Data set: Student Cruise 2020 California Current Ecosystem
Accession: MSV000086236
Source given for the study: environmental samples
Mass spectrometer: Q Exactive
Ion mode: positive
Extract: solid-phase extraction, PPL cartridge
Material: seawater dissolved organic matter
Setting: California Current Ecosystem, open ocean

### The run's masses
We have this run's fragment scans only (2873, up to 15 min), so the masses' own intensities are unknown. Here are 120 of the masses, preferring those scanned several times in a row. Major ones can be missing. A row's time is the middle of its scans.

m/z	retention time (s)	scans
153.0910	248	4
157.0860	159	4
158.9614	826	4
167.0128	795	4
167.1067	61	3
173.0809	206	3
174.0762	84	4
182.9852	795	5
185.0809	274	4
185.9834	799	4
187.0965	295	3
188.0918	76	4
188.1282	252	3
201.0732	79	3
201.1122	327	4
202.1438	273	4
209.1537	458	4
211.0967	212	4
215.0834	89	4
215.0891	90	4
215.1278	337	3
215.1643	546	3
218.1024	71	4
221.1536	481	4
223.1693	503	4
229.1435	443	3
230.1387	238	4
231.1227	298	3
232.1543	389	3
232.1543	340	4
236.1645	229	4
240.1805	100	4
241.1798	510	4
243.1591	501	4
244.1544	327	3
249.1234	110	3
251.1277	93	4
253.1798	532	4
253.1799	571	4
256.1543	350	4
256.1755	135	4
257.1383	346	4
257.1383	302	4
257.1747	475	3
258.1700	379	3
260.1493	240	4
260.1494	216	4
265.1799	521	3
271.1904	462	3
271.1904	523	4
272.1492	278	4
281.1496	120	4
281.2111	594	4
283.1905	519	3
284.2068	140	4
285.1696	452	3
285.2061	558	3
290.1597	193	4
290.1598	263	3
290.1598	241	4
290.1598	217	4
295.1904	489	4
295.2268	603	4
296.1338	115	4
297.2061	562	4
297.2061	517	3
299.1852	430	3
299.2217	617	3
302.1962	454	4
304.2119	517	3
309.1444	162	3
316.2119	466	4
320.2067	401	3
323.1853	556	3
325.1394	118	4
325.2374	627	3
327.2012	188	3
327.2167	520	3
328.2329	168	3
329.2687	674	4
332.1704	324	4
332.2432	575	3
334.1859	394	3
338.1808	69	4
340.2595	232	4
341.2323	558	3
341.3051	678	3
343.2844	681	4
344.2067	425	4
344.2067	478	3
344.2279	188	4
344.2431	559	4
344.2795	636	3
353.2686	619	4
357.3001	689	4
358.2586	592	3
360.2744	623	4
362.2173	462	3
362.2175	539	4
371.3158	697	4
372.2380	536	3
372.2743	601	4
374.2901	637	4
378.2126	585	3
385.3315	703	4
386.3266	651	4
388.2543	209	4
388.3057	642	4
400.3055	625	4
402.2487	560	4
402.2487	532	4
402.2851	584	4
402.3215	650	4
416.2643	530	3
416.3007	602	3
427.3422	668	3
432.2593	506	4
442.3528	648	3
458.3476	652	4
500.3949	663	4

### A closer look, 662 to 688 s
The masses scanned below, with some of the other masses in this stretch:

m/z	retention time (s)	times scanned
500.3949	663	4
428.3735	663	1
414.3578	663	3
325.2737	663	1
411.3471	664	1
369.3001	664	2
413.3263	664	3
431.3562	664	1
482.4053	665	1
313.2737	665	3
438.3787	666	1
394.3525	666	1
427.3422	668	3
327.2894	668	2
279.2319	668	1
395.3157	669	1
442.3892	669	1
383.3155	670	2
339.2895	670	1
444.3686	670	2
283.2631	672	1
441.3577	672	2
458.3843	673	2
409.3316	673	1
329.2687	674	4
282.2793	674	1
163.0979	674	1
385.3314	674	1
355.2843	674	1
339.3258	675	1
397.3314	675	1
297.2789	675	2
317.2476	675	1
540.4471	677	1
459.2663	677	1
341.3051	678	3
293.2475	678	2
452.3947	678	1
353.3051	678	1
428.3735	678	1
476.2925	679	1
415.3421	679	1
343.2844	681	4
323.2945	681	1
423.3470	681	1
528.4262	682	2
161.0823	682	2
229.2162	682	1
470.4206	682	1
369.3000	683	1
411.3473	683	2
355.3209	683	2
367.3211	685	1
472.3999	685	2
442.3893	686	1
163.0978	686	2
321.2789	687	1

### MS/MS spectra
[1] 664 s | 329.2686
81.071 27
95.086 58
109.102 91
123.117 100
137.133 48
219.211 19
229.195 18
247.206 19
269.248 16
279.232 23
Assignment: C19H37O4+; most likely C19H36O4 as [M+H]+. No structure assigned.
Assigned peaks:
81.071 C6H9+
95.086 C7H11+
109.102 C8H13+
137.133 C10H17+
219.211 C16H27+
229.195 C17H25+
247.206 C17H27O+
269.248 C17H33O2+
279.232 C18H31O2+

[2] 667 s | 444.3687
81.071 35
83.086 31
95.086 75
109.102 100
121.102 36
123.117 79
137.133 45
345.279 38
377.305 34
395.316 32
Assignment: Ion formula C25H50NO5+; adduct and structure open. Likely class: Fatty Acyls.
Assigned peaks:
81.071 C6H9+
83.086 C6H11+
95.086 C7H11+
109.102 C8H13+
137.133 C10H17+
345.279 C23H37O2+
395.316 C24H43O4+

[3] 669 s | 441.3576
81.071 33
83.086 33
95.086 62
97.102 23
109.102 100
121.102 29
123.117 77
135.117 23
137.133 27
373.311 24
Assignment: C26H49O5+; most likely C26H48O5 as [M+H]+. No structure assigned.
Assigned peaks:
81.071 C6H9+
83.086 C6H11+
95.086 C7H11+
97.102 C7H13+
109.102 C8H13+
137.133 C10H17+
373.311 C25H41O2+

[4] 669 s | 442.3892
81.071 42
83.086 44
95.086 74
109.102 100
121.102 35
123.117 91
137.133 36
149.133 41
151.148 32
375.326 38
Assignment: Ion formula C26H52NO4+; adduct and structure open.
Assigned peaks:
81.071 C6H9+
83.086 C6H11+
95.086 C7H11+
109.102 C8H13+
137.133 C10H17+
149.133 C11H17+
151.148 C11H19+
375.326 C25H43O2+

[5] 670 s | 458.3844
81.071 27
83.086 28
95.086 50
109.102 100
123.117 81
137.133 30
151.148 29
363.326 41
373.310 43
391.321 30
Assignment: Appears at about the same time as scan 3, and the two masses fit one molecule, C26H48O5, as [M+H]+ there and [M+NH4]+ here. That would make the ion C26H52NO5+.
Assigned peaks:
81.071 C6H9+
83.086 C6H11+
95.086 C7H11+
109.102 C8H13+
137.133 C10H17+
151.148 C11H19+
363.326 C24H43O2+
373.310 C25H41O2+
391.321 C25H43O3+

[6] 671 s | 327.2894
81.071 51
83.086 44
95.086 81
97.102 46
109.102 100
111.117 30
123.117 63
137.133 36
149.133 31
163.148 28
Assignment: Level 3: related to FA 16:1 methyl ester, with +C3H6O (+58.0419 Da). Ion C20H39O3+, neutral C20H38O3. The formula is firmer than the structure.
Assigned peaks:
81.071 C6H9+
83.086 C6H11+
95.086 C7H11+
97.102 C7H13+
109.102 C8H13+
111.117 C8H15+
137.133 C10H17+
149.133 C11H17+
163.148 C12H19+

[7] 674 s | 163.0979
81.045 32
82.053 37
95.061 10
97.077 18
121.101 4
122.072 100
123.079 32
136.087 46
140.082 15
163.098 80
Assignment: Ion formula C8H11N4+; adduct and structure open.
Assigned peaks:
81.045 C4H5N2+
95.061 C5H7N2+
97.077 C5H9N2+
122.072 C6H8N3+
136.087 C7H10N3+
163.098 C8H11N4+ precursor

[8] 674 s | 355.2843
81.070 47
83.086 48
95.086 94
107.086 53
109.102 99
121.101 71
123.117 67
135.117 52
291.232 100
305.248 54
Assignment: C21H39O4+; most likely C21H38O4 as [M+H]+. No structure assigned.
Assigned peaks:
81.070 C6H9+
83.086 C6H11+
95.086 C7H11+
107.086 C8H11+
109.102 C8H13+
291.232 C19H31O2+
305.248 C20H33O2+

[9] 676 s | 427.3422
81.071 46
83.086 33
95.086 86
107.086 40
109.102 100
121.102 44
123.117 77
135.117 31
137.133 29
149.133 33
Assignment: C25H47O5+; most likely C25H46O5 as [M+H]+. No structure assigned.
Assigned peaks:
81.071 C6H9+
83.086 C6H11+
95.086 C7H11+
107.086 C8H11+
109.102 C8H13+
137.133 C10H17+
149.133 C11H17+

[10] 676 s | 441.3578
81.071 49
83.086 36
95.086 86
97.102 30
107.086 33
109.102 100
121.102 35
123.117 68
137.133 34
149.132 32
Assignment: C26H49O5+; most likely C26H48O5 as [M+H]+. No structure assigned.
Assigned peaks:
81.071 C6H9+
83.086 C6H11+
95.086 C7H11+
97.102 C7H13+
107.086 C8H11+
109.102 C8H13+
137.133 C10H17+
149.132 C11H17+

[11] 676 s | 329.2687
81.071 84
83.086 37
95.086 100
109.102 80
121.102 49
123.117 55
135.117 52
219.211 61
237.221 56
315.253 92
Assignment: C19H37O4+; most likely C19H36O4 as [M+H]+. No structure assigned.
Assigned peaks:
81.071 C6H9+
83.086 C6H11+
95.086 C7H11+
109.102 C8H13+
219.211 C16H27+
237.221 C16H29O+
315.253 C18H35O4+

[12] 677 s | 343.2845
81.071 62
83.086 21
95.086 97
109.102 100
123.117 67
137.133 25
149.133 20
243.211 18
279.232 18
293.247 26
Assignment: C20H39O4+; most likely C20H38O4 as [M+H]+. No structure assigned. Likely class: Fatty Acyls.
Assigned peaks:
81.071 C6H9+
83.086 C6H11+
95.086 C7H11+
109.102 C8H13+
137.133 C10H17+
149.133 C11H17+
243.211 C18H27+
279.232 C18H31O2+

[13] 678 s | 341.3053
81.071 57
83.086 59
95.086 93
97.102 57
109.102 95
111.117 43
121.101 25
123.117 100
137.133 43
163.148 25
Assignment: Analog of Methyl 12-hydroxyoctadecanoate (CCCCCCC(O)CCCCCCCCCCC(=O)OC); mass difference +26.0157, +C2H2. Likely C21H40O3, observed as [M+H]+. Likely change: C2H2 more (two carbons and a double bond). The scaffold is a hypothesis.
Assigned peaks:
81.071 C6H9+
83.086 C6H11+
95.086 C7H11+
97.102 C7H13+
109.102 C8H13+
111.117 C8H15+
137.133 C10H17+
163.148 C12H19+

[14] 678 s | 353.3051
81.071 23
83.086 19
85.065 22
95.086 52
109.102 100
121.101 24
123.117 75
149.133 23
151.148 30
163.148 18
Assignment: Ion formula C22H41O3+; adduct and structure open.
Assigned peaks:
81.071 C6H9+
83.086 C6H11+
85.065 C5H9O+
95.086 C7H11+
109.102 C8H13+
149.133 C11H17+
151.148 C11H19+
163.148 C12H19+

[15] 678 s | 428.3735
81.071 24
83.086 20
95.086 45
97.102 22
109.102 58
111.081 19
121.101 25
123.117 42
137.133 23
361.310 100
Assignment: Ion formula C25H50NO4+; adduct and structure open.
Assigned peaks:
81.071 C6H9+
83.086 C6H11+
95.086 C7H11+
97.102 C7H13+
109.102 C8H13+
111.081 C7H11O+
137.133 C10H17+
361.310 C24H41O2+

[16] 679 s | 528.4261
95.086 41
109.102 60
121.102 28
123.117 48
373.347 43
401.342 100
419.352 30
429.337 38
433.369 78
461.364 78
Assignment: C30H58NO6+; most likely C30H54O6 as [M+NH4]+. No structure assigned.
Assigned peaks:
95.086 C7H11+
109.102 C8H13+
401.342 C27H45O2+
429.337 C28H45O3+
433.369 C28H49O3+
461.364 C29H49O4+

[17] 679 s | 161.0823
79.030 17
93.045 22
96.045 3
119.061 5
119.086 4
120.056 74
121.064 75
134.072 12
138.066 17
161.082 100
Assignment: Ion formula C8H9N4+; adduct and structure open.
Assigned peaks:
79.030 C4H3N2+
93.045 C5H5N2+
119.061 C7H7N2+
120.056 C6H6N3+
121.064 C6H7N3+•
134.072 C7H8N3+
161.082 C8H9N4+ precursor

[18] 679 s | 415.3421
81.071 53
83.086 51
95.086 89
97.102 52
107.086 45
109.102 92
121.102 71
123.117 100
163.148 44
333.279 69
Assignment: C24H47O5+; most likely C24H46O5 as [M+H]+. No structure assigned.
Assigned peaks:
81.071 C6H9+
83.086 C6H11+
95.086 C7H11+
97.102 C7H13+
107.086 C8H11+
109.102 C8H13+
163.148 C12H19+
333.279 C22H37O2+

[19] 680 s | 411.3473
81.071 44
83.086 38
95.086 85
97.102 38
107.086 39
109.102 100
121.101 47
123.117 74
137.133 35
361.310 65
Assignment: Ion formula C25H47O4+; adduct and structure open.
Assigned peaks:
81.071 C6H9+
83.086 C6H11+
95.086 C7H11+
97.102 C7H13+
107.086 C8H11+
109.102 C8H13+
137.133 C10H17+
361.310 C24H41O2+

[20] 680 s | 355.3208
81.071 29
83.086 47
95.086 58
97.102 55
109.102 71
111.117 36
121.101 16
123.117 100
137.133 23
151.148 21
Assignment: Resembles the [M+H]+ spectrum of Lactobacillic acid (CCCCCCC1CC1CCCCCCCCCC(=O)O, m/z 297.2788); the precursor differs by +C3H6O. Ion C22H43O3+, neutral C22H42O3. The link is tentative.
Assigned peaks:
81.071 C6H9+
83.086 C6H11+
95.086 C7H11+
97.102 C7H13+
109.102 C8H13+
111.117 C8H15+
137.133 C10H17+
151.148 C11H19+

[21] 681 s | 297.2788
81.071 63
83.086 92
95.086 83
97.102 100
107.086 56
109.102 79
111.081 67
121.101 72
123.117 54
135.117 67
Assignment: Ion formula C19H37O2+; adduct and structure open. Likely class: Fatty Acyls.
Assigned peaks:
81.071 C6H9+
83.086 C6H11+
95.086 C7H11+
97.102 C7H13+
107.086 C8H11+
109.102 C8H13+
111.081 C7H11O+

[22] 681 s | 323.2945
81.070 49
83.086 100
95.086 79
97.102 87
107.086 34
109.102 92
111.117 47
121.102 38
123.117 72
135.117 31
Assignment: Appears at about the same time as scan 13, and together they fit one molecule, C21H40O3, as [M+H]+ there and [M+H-H2O]+ here. So this ion is probably C21H39O2+.
Assigned peaks:
81.070 C6H9+
83.086 C6H11+
95.086 C7H11+
97.102 C7H13+
107.086 C8H11+
109.102 C8H13+
111.117 C8H15+

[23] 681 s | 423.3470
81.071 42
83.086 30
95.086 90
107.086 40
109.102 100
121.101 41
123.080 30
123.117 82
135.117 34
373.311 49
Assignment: Ion formula C26H47O4+; adduct and structure open.
Assigned peaks:
81.071 C6H9+
83.086 C6H11+
95.086 C7H11+
107.086 C8H11+
109.102 C8H13+
373.311 C25H41O2+

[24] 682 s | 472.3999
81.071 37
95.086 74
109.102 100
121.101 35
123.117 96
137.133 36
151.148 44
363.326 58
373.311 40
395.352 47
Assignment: Ion formula C27H54NO5+; adduct and structure open.
Assigned peaks:
81.071 C6H9+
95.086 C7H11+
109.102 C8H13+
137.133 C10H17+
151.148 C11H19+
363.326 C24H43O2+
373.311 C25H41O2+
395.352 C25H47O3+

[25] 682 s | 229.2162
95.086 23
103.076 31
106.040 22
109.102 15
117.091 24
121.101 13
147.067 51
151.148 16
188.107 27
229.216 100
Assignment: Ion formula C14H29O2+; adduct and structure open.
Candidates for C14H28O2 [M+H]+, with the chance of each:
Methyl tridecanoate, CCCCCCCCCCCCC(=O)OC, p=31%
Dodecyl acetate, CCCCCCCCCCCCOC(C)=O, p=6%
none of these, p=63%
Assigned peaks:
95.086 C7H11+
103.076 C5H11O2+
109.102 C8H13+
117.091 C6H13O2+
151.148 C11H19+
229.216 C14H29O2+ precursor

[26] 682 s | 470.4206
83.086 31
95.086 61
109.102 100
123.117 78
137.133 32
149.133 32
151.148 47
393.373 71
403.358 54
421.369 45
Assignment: Ion formula C28H56NO4+; adduct and structure open.
Assigned peaks:
83.086 C6H11+
95.086 C7H11+
109.102 C8H13+
137.133 C10H17+
149.133 C11H17+
151.148 C11H19+
393.373 C26H49O2+
403.358 C27H47O2+
421.369 C27H49O3+

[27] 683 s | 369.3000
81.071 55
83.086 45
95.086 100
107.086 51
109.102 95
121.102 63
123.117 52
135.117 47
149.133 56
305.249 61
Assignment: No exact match. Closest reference: FA 18:1;O2 ([M+H]+ 315.2530), shifted by +54.0470 (+C4H6). So [M+H]+ of C22H40O4. Treat the relationship as a lead only.
Assigned peaks:
81.071 C6H9+
83.086 C6H11+
95.086 C7H11+
107.086 C8H11+
109.102 C8H13+
149.133 C11H17+

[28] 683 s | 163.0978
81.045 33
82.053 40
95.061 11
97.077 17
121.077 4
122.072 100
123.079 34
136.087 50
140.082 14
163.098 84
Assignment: Ion formula C8H11N4+; adduct and structure open.
Assigned peaks:
81.045 C4H5N2+
95.061 C5H7N2+
97.077 C5H9N2+
121.077 C7H9N2+
122.072 C6H8N3+
136.087 C7H10N3+
163.098 C8H11N4+ precursor

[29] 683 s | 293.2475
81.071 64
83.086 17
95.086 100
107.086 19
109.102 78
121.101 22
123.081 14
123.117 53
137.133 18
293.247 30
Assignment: This mass peaks at the same time as that of scan 1, and together they fit one molecule, C19H36O4, as [M+H]+ there and [M+H-2H2O]+ here. The ion is then C19H33O2+.
Assigned peaks:
81.071 C6H9+
83.086 C6H11+
95.086 C7H11+
107.086 C8H11+
109.102 C8H13+
137.133 C10H17+
293.247 C19H33O2+ precursor

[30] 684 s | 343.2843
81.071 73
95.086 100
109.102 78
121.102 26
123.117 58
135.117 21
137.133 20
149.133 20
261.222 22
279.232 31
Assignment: Level 3: related to FA 18:2 ethyl ester, with +H2O2 (+34.0055 Da). Formula C20H38O4, [M+H]+. The formula is firmer than the structure.
Assigned peaks:
81.071 C6H9+
95.086 C7H11+
109.102 C8H13+
137.133 C10H17+
149.133 C11H17+
279.232 C18H31O2+

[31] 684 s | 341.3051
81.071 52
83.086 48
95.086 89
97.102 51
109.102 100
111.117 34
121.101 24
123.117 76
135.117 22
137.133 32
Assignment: Level 3: related to the [M+H]+ ion of Methyl 12-hydroxyoctadecanoate, CCCCCCC(O)CCCCCCCCCCC(=O)OC, with +C2H2 (+26.0157 Da). That gives C21H40O3 ([M+H]+). The formula is firmer than the structure.
Assigned peaks:
81.071 C6H9+
83.086 C6H11+
95.086 C7H11+
97.102 C7H13+
109.102 C8H13+
111.117 C8H15+
137.133 C10H17+

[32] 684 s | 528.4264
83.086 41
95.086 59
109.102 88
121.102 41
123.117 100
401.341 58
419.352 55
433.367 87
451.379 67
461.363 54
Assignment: C30H58NO6+; most likely C30H54O6 as [M+NH4]+. No structure assigned.
Assigned peaks:
83.086 C6H11+
95.086 C7H11+
109.102 C8H13+
419.352 C27H47O3+
451.379 C28H51O4+
461.363 C29H49O4+

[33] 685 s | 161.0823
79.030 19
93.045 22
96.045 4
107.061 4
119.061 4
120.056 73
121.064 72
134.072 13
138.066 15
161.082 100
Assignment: Ion formula C8H9N4+; adduct and structure open.
Assigned peaks:
79.030 C4H3N2+
93.045 C5H5N2+
107.061 C6H7N2+
119.061 C7H7N2+
120.056 C6H6N3+
121.064 C6H7N3+•
134.072 C7H8N3+
161.082 C8H9N4+ precursor

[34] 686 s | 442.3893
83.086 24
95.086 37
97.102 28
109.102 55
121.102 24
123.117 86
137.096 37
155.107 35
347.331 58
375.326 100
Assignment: Ion formula C26H52NO4+; adduct and structure open.
Assigned peaks:
83.086 C6H11+
95.086 C7H11+
97.102 C7H13+
109.102 C8H13+
155.107 C9H15O2+
347.331 C24H43O+
375.326 C25H43O2+

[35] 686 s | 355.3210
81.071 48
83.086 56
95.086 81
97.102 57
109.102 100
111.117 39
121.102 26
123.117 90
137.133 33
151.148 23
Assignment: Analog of Lactobacillic acid (CCCCCCC1CC1CCCCCCCCCC(=O)O); mass difference +58.0419, +C3H6O. So [M+H]+ of C22H42O3. The scaffold is a hypothesis.
Assigned peaks:
81.071 C6H9+
83.086 C6H11+
95.086 C7H11+
97.102 C7H13+
109.102 C8H13+
111.117 C8H15+
137.133 C10H17+
151.148 C11H19+

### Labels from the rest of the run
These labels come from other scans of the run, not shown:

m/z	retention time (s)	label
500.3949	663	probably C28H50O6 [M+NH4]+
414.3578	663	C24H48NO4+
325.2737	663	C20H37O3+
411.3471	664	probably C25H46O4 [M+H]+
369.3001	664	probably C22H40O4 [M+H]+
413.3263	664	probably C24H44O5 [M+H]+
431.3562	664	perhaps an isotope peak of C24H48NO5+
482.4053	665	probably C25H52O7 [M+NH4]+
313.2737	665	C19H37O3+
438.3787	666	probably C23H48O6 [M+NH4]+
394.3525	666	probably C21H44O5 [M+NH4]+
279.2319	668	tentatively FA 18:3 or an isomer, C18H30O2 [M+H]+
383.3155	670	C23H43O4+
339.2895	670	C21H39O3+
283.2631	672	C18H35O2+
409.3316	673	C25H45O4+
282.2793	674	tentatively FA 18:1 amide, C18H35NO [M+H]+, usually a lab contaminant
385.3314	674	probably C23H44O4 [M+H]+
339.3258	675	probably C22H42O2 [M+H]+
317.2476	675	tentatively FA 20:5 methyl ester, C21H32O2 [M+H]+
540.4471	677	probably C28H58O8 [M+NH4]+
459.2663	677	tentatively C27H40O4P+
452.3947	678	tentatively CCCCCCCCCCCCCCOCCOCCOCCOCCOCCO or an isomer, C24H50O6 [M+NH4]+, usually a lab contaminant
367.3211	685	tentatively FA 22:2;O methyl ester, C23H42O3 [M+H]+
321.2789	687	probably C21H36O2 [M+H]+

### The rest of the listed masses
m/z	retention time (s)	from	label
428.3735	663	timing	probably [M+NH4]+ of the molecule that gives 411.3471 (C25H46O4)
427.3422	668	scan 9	probably C25H46O5 [M+H]+
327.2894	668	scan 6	C20H39O3+
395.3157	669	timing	probably [M+H-H2O]+ of the molecule that gives 413.3263 (C24H44O5)
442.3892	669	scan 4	C26H52NO4+
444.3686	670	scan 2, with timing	probably [M+NH4]+ of the molecule that gives 427.3422 (C25H46O5)
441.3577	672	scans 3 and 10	probably C26H48O5 [M+H]+
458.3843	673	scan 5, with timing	probably [M+NH4]+ of the molecule that gives 441.3577 (C26H48O5)
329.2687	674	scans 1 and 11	probably C19H36O4 [M+H]+
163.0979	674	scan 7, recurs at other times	C8H11N4+ (perhaps background, or a peak's tail)
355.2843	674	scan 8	probably C21H38O4 [M+H]+
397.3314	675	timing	probably [M+H-H2O]+ of the molecule that gives 415.3421 (C24H46O5)
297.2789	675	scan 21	C19H37O2+
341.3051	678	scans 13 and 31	probably C21H40O3 [M+H]+
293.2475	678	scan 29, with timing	probably [M+H-2H2O]+ of the molecule that gives 329.2687 (C19H36O4)
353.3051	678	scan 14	C22H41O3+
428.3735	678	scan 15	C25H50NO4+
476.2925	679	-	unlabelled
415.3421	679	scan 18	probably C24H46O5 [M+H]+
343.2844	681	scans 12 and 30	probably C20H38O4 [M+H]+
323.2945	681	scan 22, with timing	probably [M+H-H2O]+ of the molecule that gives 341.3051 (C21H40O3)
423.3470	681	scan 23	C26H47O4+
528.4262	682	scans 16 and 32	probably C30H54O6 [M+NH4]+
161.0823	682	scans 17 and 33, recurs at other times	C8H9N4+ (perhaps background, or a peak's tail)
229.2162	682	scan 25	C14H29O2+
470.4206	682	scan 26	C28H56NO4+
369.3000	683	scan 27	probably C22H40O4 [M+H]+
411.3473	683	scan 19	C25H47O4+
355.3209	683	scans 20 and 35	probably C22H42O3 [M+H]+
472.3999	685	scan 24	C27H54NO5+
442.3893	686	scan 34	C26H52NO4+
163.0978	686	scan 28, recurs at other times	C8H11N4+ (perhaps background, or a peak's tail)

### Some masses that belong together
- At 664 s, 2 masses probably come from one molecule, C25H46O4: 411.3471 [M+H]+ and 428.3735 [M+NH4]+.
- At 664 s, 2 masses probably come from one molecule, C24H44O5: 413.3263 [M+H]+ and 395.3157 [M+H-H2O]+.
- At 668 s, 2 masses probably come from one molecule, C25H46O5: 427.3422 [M+H]+ and 444.3686 [M+NH4]+.
- At 672 s, 2 masses probably come from one molecule, C26H48O5: 441.3577 [M+H]+ and 458.3843 [M+NH4]+.
- At 674 s, 2 masses probably come from one molecule, C19H36O4: 329.2687 [M+H]+ and 293.2475 [M+H-2H2O]+.
- At 678 s, 2 masses probably come from one molecule, C21H40O3: 341.3051 [M+H]+ and 323.2945 [M+H-H2O]+.
- At 679 s, 2 masses probably come from one molecule, C24H46O5: 415.3421 [M+H]+ and 397.3314 [M+H-H2O]+.